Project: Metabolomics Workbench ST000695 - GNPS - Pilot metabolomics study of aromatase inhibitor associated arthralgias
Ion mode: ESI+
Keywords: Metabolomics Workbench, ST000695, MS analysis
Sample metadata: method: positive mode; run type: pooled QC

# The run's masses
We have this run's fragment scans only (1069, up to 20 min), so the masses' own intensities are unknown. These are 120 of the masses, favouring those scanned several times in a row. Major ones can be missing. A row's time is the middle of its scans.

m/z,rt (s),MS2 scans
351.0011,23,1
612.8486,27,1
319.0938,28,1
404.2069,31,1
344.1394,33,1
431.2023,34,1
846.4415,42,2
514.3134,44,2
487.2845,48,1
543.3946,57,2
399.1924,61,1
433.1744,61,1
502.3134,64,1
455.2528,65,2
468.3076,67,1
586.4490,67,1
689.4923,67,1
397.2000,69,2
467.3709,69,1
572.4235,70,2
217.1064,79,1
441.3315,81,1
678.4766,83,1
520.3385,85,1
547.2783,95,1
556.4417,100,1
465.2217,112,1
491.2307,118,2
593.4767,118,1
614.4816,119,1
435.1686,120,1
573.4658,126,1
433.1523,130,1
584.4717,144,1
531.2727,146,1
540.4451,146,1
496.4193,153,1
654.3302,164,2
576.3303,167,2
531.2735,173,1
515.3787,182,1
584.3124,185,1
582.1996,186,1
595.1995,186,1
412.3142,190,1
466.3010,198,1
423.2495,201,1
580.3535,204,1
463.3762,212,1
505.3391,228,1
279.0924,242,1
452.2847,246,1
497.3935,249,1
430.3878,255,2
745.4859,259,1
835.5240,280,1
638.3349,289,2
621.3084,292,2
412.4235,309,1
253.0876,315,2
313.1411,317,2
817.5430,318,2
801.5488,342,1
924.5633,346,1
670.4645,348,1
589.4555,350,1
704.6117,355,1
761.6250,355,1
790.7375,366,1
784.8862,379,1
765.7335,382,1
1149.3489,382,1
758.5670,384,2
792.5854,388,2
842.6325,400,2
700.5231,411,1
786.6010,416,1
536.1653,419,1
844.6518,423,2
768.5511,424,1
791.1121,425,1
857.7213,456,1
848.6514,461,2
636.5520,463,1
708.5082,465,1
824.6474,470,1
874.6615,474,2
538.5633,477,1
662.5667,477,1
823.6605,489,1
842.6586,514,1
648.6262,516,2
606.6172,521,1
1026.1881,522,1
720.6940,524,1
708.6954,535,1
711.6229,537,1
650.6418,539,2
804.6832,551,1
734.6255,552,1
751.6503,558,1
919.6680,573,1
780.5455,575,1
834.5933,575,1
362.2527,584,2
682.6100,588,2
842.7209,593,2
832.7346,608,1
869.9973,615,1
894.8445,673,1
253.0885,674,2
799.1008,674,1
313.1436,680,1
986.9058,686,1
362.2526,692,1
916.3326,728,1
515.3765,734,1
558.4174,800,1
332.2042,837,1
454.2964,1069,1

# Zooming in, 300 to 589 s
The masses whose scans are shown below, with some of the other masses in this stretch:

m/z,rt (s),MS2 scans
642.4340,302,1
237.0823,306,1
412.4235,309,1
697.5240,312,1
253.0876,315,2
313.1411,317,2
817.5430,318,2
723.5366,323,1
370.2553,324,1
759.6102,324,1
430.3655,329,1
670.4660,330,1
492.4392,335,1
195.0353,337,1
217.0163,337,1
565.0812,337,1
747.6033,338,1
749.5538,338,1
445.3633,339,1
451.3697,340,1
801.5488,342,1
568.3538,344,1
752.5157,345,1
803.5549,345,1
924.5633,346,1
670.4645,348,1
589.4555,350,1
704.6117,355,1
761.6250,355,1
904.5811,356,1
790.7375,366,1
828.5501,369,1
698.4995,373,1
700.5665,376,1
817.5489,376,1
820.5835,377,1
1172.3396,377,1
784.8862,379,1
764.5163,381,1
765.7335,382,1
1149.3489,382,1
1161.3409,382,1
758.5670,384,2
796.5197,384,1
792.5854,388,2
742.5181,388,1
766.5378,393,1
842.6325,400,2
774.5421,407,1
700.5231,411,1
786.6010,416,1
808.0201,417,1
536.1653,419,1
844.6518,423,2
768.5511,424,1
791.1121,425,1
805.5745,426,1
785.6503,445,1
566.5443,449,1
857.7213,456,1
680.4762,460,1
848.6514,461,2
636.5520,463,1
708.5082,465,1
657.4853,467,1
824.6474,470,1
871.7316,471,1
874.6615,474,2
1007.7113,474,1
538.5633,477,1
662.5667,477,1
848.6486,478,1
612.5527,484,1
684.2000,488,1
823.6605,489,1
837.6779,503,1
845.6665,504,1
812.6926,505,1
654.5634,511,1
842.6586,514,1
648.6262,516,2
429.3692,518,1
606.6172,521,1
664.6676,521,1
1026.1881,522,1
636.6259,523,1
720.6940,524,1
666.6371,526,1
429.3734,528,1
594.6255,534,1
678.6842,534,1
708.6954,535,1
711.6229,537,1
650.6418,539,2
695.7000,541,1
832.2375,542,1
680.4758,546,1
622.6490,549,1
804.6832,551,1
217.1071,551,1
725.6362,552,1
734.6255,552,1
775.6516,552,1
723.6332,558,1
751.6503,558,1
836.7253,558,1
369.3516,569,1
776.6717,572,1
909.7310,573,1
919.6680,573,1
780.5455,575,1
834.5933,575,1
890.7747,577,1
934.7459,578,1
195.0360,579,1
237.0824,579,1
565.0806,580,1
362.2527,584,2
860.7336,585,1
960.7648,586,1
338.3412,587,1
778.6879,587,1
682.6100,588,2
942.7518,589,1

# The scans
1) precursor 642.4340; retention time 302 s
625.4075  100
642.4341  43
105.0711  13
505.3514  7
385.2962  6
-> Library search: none. Tentative formulas, best first: C33H60N3O9+ 0.12; C31H65NO10P+ 0.11. Fragments with one fitting formula: 105.0711 C8H9+.

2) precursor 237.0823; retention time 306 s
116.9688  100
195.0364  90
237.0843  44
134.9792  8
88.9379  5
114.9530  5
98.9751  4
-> Likely inorganic or metal-containing ion.

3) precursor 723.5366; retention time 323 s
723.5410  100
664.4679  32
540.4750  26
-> A weak lead: SM 34:2;O2, C39H77N2O6P, [M+Na]+.

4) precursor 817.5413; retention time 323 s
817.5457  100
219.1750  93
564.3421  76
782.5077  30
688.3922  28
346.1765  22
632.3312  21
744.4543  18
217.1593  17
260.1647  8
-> Fragment formulas: 564.3421 C33H46N3O5+, 346.1765 C18H24N3O4+, 219.1750 C15H23O+, 217.1593 C15H21O+. Ion C48H73N4O7+, likely [M+NH4]+ of C48H69N3O7; structure open. Class: Benzene and substituted derivatives.
Candidates for C48H69N3O7 [M+NH4]+, with the chance of each: CC(C)(C)c1cc(Cn2c(=O)n(Cc3cc(C(C)(C)C)c(O)c(C(C)(C)C)c3)c(=O)n(C(O)c3cc(C(C)(C)C)c(O)c(C(C)(C)C)c3)c2=O)cc(C(C)(C)C)c1O (in silico) (12%); CC(C)(C)c1cc(Cn2c(=O)n(Cc3cc(C(C)(C)C)c(O)c(C(C)(C)C)c3)c(=O)n(Cc3cc(C(C)(C)C)c(O)c(C(C)(C)CO)c3)c2=O)cc(C(C)(C)C)c1O (in silico) (4%); not listed (84%)

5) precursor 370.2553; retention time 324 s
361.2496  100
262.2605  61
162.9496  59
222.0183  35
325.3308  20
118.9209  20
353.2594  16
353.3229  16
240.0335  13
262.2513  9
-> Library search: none. No confident formula.

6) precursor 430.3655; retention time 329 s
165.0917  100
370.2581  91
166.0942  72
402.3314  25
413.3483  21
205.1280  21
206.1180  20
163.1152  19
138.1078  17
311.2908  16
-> Assigned ions: 206.1180 C12H16NO2+, 165.0917 C10H13O2+. Best ion formula, uncertain: C28H48NO2+.

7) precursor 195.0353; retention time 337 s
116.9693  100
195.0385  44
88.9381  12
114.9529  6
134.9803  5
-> Likely inorganic or metal-containing ion.

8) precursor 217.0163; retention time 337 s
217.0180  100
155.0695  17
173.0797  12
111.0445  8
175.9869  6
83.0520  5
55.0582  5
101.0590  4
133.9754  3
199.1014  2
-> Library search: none. No confident formula.

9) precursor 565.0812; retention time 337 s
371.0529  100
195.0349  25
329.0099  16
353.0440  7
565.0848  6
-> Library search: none. Tentative formulas, best first: C16H27N2O16P2+ 0.18.

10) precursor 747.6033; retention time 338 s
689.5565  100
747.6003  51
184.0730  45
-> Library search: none. Tentative formulas, best first: C41H84N2O7P+ 0.13.

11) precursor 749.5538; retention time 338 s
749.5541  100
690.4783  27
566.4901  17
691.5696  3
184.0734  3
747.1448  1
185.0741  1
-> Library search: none. Tentative formulas, best first: C41H79N2NaO6P+ 0.11.

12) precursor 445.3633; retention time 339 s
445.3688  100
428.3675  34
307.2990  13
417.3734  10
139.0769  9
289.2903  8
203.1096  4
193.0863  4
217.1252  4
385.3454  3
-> Best ion formula, uncertain: C29H49O3+. A better scan would help confirm this.

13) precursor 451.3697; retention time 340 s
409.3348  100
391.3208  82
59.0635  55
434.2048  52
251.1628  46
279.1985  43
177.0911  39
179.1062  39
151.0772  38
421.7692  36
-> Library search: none. No confident formula.

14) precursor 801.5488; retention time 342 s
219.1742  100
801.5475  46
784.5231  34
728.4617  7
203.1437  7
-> Fragments: 728.4617 C44H62N3O6+, 203.1437 C14H19O+. [M+NH4]+ of C48H69N3O6; best candidate, uncertain: Irganox 3114, CC(C)(C)c1cc(Cn2c(=O)n(Cc3cc(C(C)(C)C)c(O)c(C(C)(C)C)c3)c(=O)n(Cc3cc(C(C)(C)C)c(O)c(C(C)(C)C)c3)c2=O)cc(C(C)(C)C)c1O. Class: Benzene and substituted derivatives.
Candidates for C48H69N3O6 [M+NH4]+, with the chance of each: Irganox 3114, CC(C)(C)c1cc(Cn2c(=O)n(Cc3cc(C(C)(C)C)c(O)c(C(C)(C)C)c3)c(=O)n(Cc3cc(C(C)(C)C)c(O)c(C(C)(C)C)c3)c2=O)cc(C(C)(C)C)c1O (66%); not listed (34%)

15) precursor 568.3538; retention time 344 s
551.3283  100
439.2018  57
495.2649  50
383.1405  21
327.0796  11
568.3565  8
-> Assigned product ions: 551.3283 C34H48O4P+, 495.2649 C30H40O4P+, 383.1405 C22H24O4P+. Ion C34H51NO4P+, likely [M+NH4]+ of C34H47O4P; structure open.
Candidates for C34H47O4P [M+NH4]+, with the chance of each: bis(2,4-ditert-butylphenyl) phenyl phosphate, CC(C)(C)c1ccc(OP(=O)(Oc2ccccc2)Oc2ccc(C(C)(C)C)cc2C(C)(C)C)c(C(C)(C)C)c1 (22%); CC(C)(C)c1ccc(OP(=O)(Oc2ccc(C(C)(C)C)cc2)Oc2ccc(C(C)(C)C)cc2C(C)(C)C)cc1 (in silico) (12%); not listed (66%)

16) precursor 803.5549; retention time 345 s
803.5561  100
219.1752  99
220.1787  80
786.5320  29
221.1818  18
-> Best ion formula, uncertain: C48H73N4O6+. What was isolated is the M+2 isotope of that ion.

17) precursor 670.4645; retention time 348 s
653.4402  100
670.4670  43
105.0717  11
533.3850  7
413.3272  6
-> Fragment formulas: 653.4402 C40H61O7+, 533.3850 C32H53O6+, 105.0717 C8H9+. Tentatively CCCCCCCCCCCCCCCCCC(=O)OCC(O)C1OC(c2ccc(C)cc2)OC2COC(c3ccc(C)cc3)OC21 or a related isomer (C40H60O7, [M+NH4]+).

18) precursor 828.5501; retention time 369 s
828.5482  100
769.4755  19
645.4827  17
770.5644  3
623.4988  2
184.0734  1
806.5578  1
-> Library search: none. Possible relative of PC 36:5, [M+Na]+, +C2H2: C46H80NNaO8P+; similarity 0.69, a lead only. No confident formula.

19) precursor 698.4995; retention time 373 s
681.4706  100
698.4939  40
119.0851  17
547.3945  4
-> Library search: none. Tentative formulas, best first: C48H64N3O+ 0.08.

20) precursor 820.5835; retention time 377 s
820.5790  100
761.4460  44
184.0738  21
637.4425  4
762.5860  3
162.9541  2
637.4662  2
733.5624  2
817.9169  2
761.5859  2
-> Best ion formula, uncertain: C47H83NO8P+.

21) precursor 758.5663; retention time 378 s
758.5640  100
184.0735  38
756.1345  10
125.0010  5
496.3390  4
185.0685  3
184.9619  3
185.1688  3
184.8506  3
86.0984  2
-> Fragments: 496.3390 C24H51NO7P+, 184.0735 C5H15NO4P+, 125.0010 C2H6O4P+. Lipid: PC 34:2 (C42H80NO8P, [M+H]+).

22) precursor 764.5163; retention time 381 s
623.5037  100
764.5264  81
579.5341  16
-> Composition C43H75NO8P+; not identified further.

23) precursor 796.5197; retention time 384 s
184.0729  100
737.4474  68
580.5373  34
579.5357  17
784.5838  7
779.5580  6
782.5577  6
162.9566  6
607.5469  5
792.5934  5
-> Comes out with scan 21, and the two masses fit one molecule, C42H80NO8P, as [M+H]+ there and [M+K]+ here. Likely the lipid PC 34:2 (C42H80NO8P, [M+K]+). Another ion of the same compound would help confirm this.

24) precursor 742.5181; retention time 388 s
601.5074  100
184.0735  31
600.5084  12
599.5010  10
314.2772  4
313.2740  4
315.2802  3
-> Best ion formula, uncertain: C41H75NO8P+. What was isolated is the M+2 isotope of that ion.

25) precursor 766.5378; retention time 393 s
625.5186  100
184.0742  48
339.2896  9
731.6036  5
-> Fragments: 339.2896 C21H39O3+, 184.0742 C5H15NO4P+. Composition C43H77NO8P+; not identified further.

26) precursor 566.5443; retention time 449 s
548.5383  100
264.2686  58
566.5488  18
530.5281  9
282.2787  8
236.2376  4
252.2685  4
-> Fragment formulas: 282.2787 C18H36NO+, 264.2686 C18H34N+. A weak lead: Cer 36:1;O2, C36H71NO3, [M+H]+.

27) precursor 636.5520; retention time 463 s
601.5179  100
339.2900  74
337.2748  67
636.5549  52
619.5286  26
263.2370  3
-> Peaks explained: 619.5286 C39H71O5+, 601.5179 C39H69O4+, 339.2900 C21H39O3+, 337.2748 C21H37O3+. Level 3: DG 18:1_18:2 | C39H70O5 | [M+NH4]+.

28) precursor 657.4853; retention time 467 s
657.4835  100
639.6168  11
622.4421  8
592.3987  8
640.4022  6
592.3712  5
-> Elutes with scan 27, and together they fit one molecule, C39H70O5, as [M+NH4]+ there and [M+K]+ here. So this ion is probably C39H70KO5+.

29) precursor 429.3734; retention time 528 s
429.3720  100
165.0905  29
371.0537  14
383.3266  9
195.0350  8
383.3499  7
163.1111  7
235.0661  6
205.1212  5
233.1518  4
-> Composition C29H49O2+; not identified further. A better scan would help confirm this.

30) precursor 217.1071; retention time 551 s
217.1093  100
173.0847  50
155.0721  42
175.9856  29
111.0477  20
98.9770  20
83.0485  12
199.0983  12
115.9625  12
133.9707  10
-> Fragment formulas: 199.0983 C10H15O4+, 155.0721 C8H11O3+, 83.0485 C5H7O+. Composition C10H17O5+; not identified further.

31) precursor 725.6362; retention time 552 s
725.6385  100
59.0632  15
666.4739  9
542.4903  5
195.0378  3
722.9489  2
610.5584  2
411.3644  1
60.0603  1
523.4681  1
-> Best ion formula, uncertain: C43H85N2O6+. Another ion of the same compound would help confirm this.

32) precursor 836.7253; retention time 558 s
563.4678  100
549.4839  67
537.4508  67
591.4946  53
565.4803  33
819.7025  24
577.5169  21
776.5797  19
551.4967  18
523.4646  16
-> Best ion formula, uncertain: C51H98NO7+. A better scan would help confirm this.

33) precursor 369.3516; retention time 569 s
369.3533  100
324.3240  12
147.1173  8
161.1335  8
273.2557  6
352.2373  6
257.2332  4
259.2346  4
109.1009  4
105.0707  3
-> Peaks explained: 161.1335 C12H17+, 147.1173 C11H15+. Composition C27H45+; not identified further.

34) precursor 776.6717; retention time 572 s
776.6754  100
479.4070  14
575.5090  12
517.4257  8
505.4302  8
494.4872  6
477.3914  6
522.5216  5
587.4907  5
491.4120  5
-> Composition C48H90NO6+; not identified further. Class: Glycerolipids. A better scan would help confirm this.

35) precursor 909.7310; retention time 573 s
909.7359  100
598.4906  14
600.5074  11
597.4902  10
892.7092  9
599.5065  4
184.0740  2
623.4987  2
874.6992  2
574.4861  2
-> Best ion formula, uncertain: C57H98NO7+. Class: Glycerolipids. What was isolated is the M+1 isotope of that ion.

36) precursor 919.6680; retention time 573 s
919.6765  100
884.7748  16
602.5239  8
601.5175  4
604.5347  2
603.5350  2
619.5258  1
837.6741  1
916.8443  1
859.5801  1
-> Best ion formula, uncertain: C59H92NaO6+. Another ion of the same compound would help confirm this.

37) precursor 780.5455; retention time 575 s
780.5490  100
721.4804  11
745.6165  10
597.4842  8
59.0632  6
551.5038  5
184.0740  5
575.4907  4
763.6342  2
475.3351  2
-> A weak lead: PC 34:2, C42H80NO8P, [M+Na]+. Another ion of the same compound would help confirm this.

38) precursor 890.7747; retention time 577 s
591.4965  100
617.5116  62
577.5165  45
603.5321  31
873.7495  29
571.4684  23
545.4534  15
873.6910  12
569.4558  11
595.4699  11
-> Composition C55H104NO7+; not identified further. A better scan would help confirm this.

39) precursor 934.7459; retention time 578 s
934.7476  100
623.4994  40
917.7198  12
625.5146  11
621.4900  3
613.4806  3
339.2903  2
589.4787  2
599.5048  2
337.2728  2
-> Peaks explained: 621.4900 C41H65O4+, 599.5048 C39H67O4+, 339.2903 C21H39O3+. Best ion formula, uncertain: C59H100NO7+.

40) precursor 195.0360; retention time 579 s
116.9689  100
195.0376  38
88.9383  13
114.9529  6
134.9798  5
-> Likely inorganic or metal-containing ion.

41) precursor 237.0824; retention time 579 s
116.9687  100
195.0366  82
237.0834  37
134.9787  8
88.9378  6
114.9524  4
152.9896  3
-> Likely inorganic or metal-containing ion.

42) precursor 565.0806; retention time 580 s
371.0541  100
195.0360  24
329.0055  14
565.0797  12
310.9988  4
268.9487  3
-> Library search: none. Tentative formulas, best first: C27H22N2O8PS+ 0.13.

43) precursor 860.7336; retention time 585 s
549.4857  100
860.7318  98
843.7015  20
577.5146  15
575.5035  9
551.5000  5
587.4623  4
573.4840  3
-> Ion C53H98NO7+, likely [M+NH4]+ of C53H94O7; structure open.

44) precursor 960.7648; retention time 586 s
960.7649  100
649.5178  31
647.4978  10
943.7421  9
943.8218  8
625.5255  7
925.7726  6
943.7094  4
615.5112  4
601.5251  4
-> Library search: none. No confident formula. Neutral losses: NH3 to 943.7421.

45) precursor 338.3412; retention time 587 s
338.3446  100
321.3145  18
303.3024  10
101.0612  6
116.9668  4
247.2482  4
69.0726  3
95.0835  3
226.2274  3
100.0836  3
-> Composition C22H44NO+; not identified further.

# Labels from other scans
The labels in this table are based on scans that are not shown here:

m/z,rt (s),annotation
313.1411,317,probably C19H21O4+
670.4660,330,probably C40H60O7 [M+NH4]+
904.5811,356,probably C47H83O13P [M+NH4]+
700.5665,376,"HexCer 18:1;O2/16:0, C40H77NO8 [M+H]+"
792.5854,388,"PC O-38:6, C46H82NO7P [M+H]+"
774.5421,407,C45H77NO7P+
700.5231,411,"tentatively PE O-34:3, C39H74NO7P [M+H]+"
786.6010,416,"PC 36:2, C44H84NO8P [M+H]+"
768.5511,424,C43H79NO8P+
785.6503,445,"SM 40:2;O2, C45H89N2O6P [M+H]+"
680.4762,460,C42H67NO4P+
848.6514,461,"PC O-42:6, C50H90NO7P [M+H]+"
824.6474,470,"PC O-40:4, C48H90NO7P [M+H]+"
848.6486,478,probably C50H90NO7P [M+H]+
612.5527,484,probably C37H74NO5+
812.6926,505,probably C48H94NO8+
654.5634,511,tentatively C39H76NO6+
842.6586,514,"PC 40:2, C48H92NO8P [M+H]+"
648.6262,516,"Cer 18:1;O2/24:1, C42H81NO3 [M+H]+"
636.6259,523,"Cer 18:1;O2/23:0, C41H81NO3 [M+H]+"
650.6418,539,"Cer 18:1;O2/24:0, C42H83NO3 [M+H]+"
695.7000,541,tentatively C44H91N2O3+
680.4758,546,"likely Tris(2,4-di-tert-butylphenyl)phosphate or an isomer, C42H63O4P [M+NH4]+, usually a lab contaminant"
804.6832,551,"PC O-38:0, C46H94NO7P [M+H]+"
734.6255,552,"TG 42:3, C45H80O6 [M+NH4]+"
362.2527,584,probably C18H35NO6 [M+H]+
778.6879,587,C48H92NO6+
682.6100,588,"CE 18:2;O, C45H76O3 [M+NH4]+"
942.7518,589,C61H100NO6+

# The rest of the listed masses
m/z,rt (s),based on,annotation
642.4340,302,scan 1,not assigned
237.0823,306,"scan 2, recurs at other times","probably an inorganic or metal-containing ion (perhaps background, or a peak's tail)"
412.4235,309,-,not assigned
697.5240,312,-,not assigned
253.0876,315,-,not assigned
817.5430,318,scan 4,probably C48H69N3O7 [M+NH4]+
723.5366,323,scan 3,"tentatively SM 34:2;O2, C39H77N2O6P [M+Na]+"
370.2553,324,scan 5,not assigned
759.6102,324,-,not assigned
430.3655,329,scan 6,tentatively C28H48NO2+
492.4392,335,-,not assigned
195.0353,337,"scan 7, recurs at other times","probably an inorganic or metal-containing ion (perhaps background, or a peak's tail)"
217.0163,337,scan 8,not assigned
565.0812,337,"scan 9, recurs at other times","not assigned (perhaps background, or a peak's tail)"
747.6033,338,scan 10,not assigned
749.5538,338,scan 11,not assigned
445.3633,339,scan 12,tentatively C29H49O3+
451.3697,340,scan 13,not assigned
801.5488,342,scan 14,"tentatively Irganox 3114, C48H69N3O6 [M+NH4]+, usually a lab contaminant"
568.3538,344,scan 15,probably C34H47O4P [M+NH4]+
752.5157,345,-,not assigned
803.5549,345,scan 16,perhaps an isotope peak of C48H73N4O6+
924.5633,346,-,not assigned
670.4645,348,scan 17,"tentatively CCCCCCCCCCCCCCCCCC(=O)OCC(O)C1OC(c2ccc(C)cc2)OC2COC(c3ccc(C)cc3)OC21 or an isomer, C40H60O7 [M+NH4]+, usually a lab contaminant"
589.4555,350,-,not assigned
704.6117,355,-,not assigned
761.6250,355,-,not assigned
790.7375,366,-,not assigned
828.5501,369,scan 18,not assigned
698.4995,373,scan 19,not assigned
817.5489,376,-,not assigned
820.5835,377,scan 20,tentatively C47H83NO8P+
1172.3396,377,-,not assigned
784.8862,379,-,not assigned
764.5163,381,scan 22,probably C43H75NO8P+
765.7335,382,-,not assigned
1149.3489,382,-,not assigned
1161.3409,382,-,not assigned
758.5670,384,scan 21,"PC 34:2, C42H80NO8P [M+H]+"
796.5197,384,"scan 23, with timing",probably [M+K]+ of the molecule that gives 758.5670 (PC 34:2)
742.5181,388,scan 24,perhaps an isotope peak of C41H75NO8P+
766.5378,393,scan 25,probably C43H77NO8P+
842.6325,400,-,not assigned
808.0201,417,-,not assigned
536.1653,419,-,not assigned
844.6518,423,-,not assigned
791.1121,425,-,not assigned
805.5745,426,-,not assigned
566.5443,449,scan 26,"tentatively Cer 36:1;O2, C36H71NO3 [M+H]+"
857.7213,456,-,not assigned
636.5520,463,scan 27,"DG 18:1_18:2, C39H70O5 [M+NH4]+"
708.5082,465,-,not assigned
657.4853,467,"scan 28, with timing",probably [M+K]+ of the molecule that gives 636.5520 (DG 18:1_18:2)
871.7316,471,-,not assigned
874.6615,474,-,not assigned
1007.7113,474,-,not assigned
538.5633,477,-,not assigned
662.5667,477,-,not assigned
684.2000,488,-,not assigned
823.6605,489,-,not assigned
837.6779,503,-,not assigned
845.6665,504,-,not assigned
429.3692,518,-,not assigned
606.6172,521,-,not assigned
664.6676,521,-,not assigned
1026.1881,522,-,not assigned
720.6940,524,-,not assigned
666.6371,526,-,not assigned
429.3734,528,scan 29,probably C29H49O2+
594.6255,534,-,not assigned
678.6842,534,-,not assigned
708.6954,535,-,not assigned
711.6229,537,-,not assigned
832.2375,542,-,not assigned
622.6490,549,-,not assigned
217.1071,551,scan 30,probably C10H17O5+
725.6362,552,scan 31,tentatively C43H85N2O6+
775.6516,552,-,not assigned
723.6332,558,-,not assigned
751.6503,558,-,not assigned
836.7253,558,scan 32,tentatively C51H98NO7+
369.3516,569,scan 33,probably C27H45+
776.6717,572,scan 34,probably C48H90NO6+
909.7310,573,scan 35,perhaps an isotope peak of C57H98NO7+
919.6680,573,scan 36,tentatively C59H92NaO6+
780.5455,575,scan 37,"tentatively PC 34:2, C42H80NO8P [M+Na]+"
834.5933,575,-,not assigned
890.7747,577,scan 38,probably C55H104NO7+
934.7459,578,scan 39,tentatively C59H100NO7+
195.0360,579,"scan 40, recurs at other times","probably an inorganic or metal-containing ion (perhaps background, or a peak's tail)"
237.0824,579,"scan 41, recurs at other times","probably an inorganic or metal-containing ion (perhaps background, or a peak's tail)"
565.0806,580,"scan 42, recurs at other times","not assigned (perhaps background, or a peak's tail)"
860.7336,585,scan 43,probably C53H94O7 [M+NH4]+
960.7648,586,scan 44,not assigned
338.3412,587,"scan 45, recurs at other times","probably C22H44NO+ (perhaps background, or a peak's tail)"

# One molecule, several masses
- At 384 s, 2 masses probably come from one molecule, PC 34:2 (C42H80NO8P): 758.5670 [M+H]+ and 796.5197 [M+K]+.
- At 463 s, 2 masses probably come from one molecule, DG 18:1_18:2 (C39H70O5): 636.5520 [M+NH4]+ and 657.4853 [M+K]+.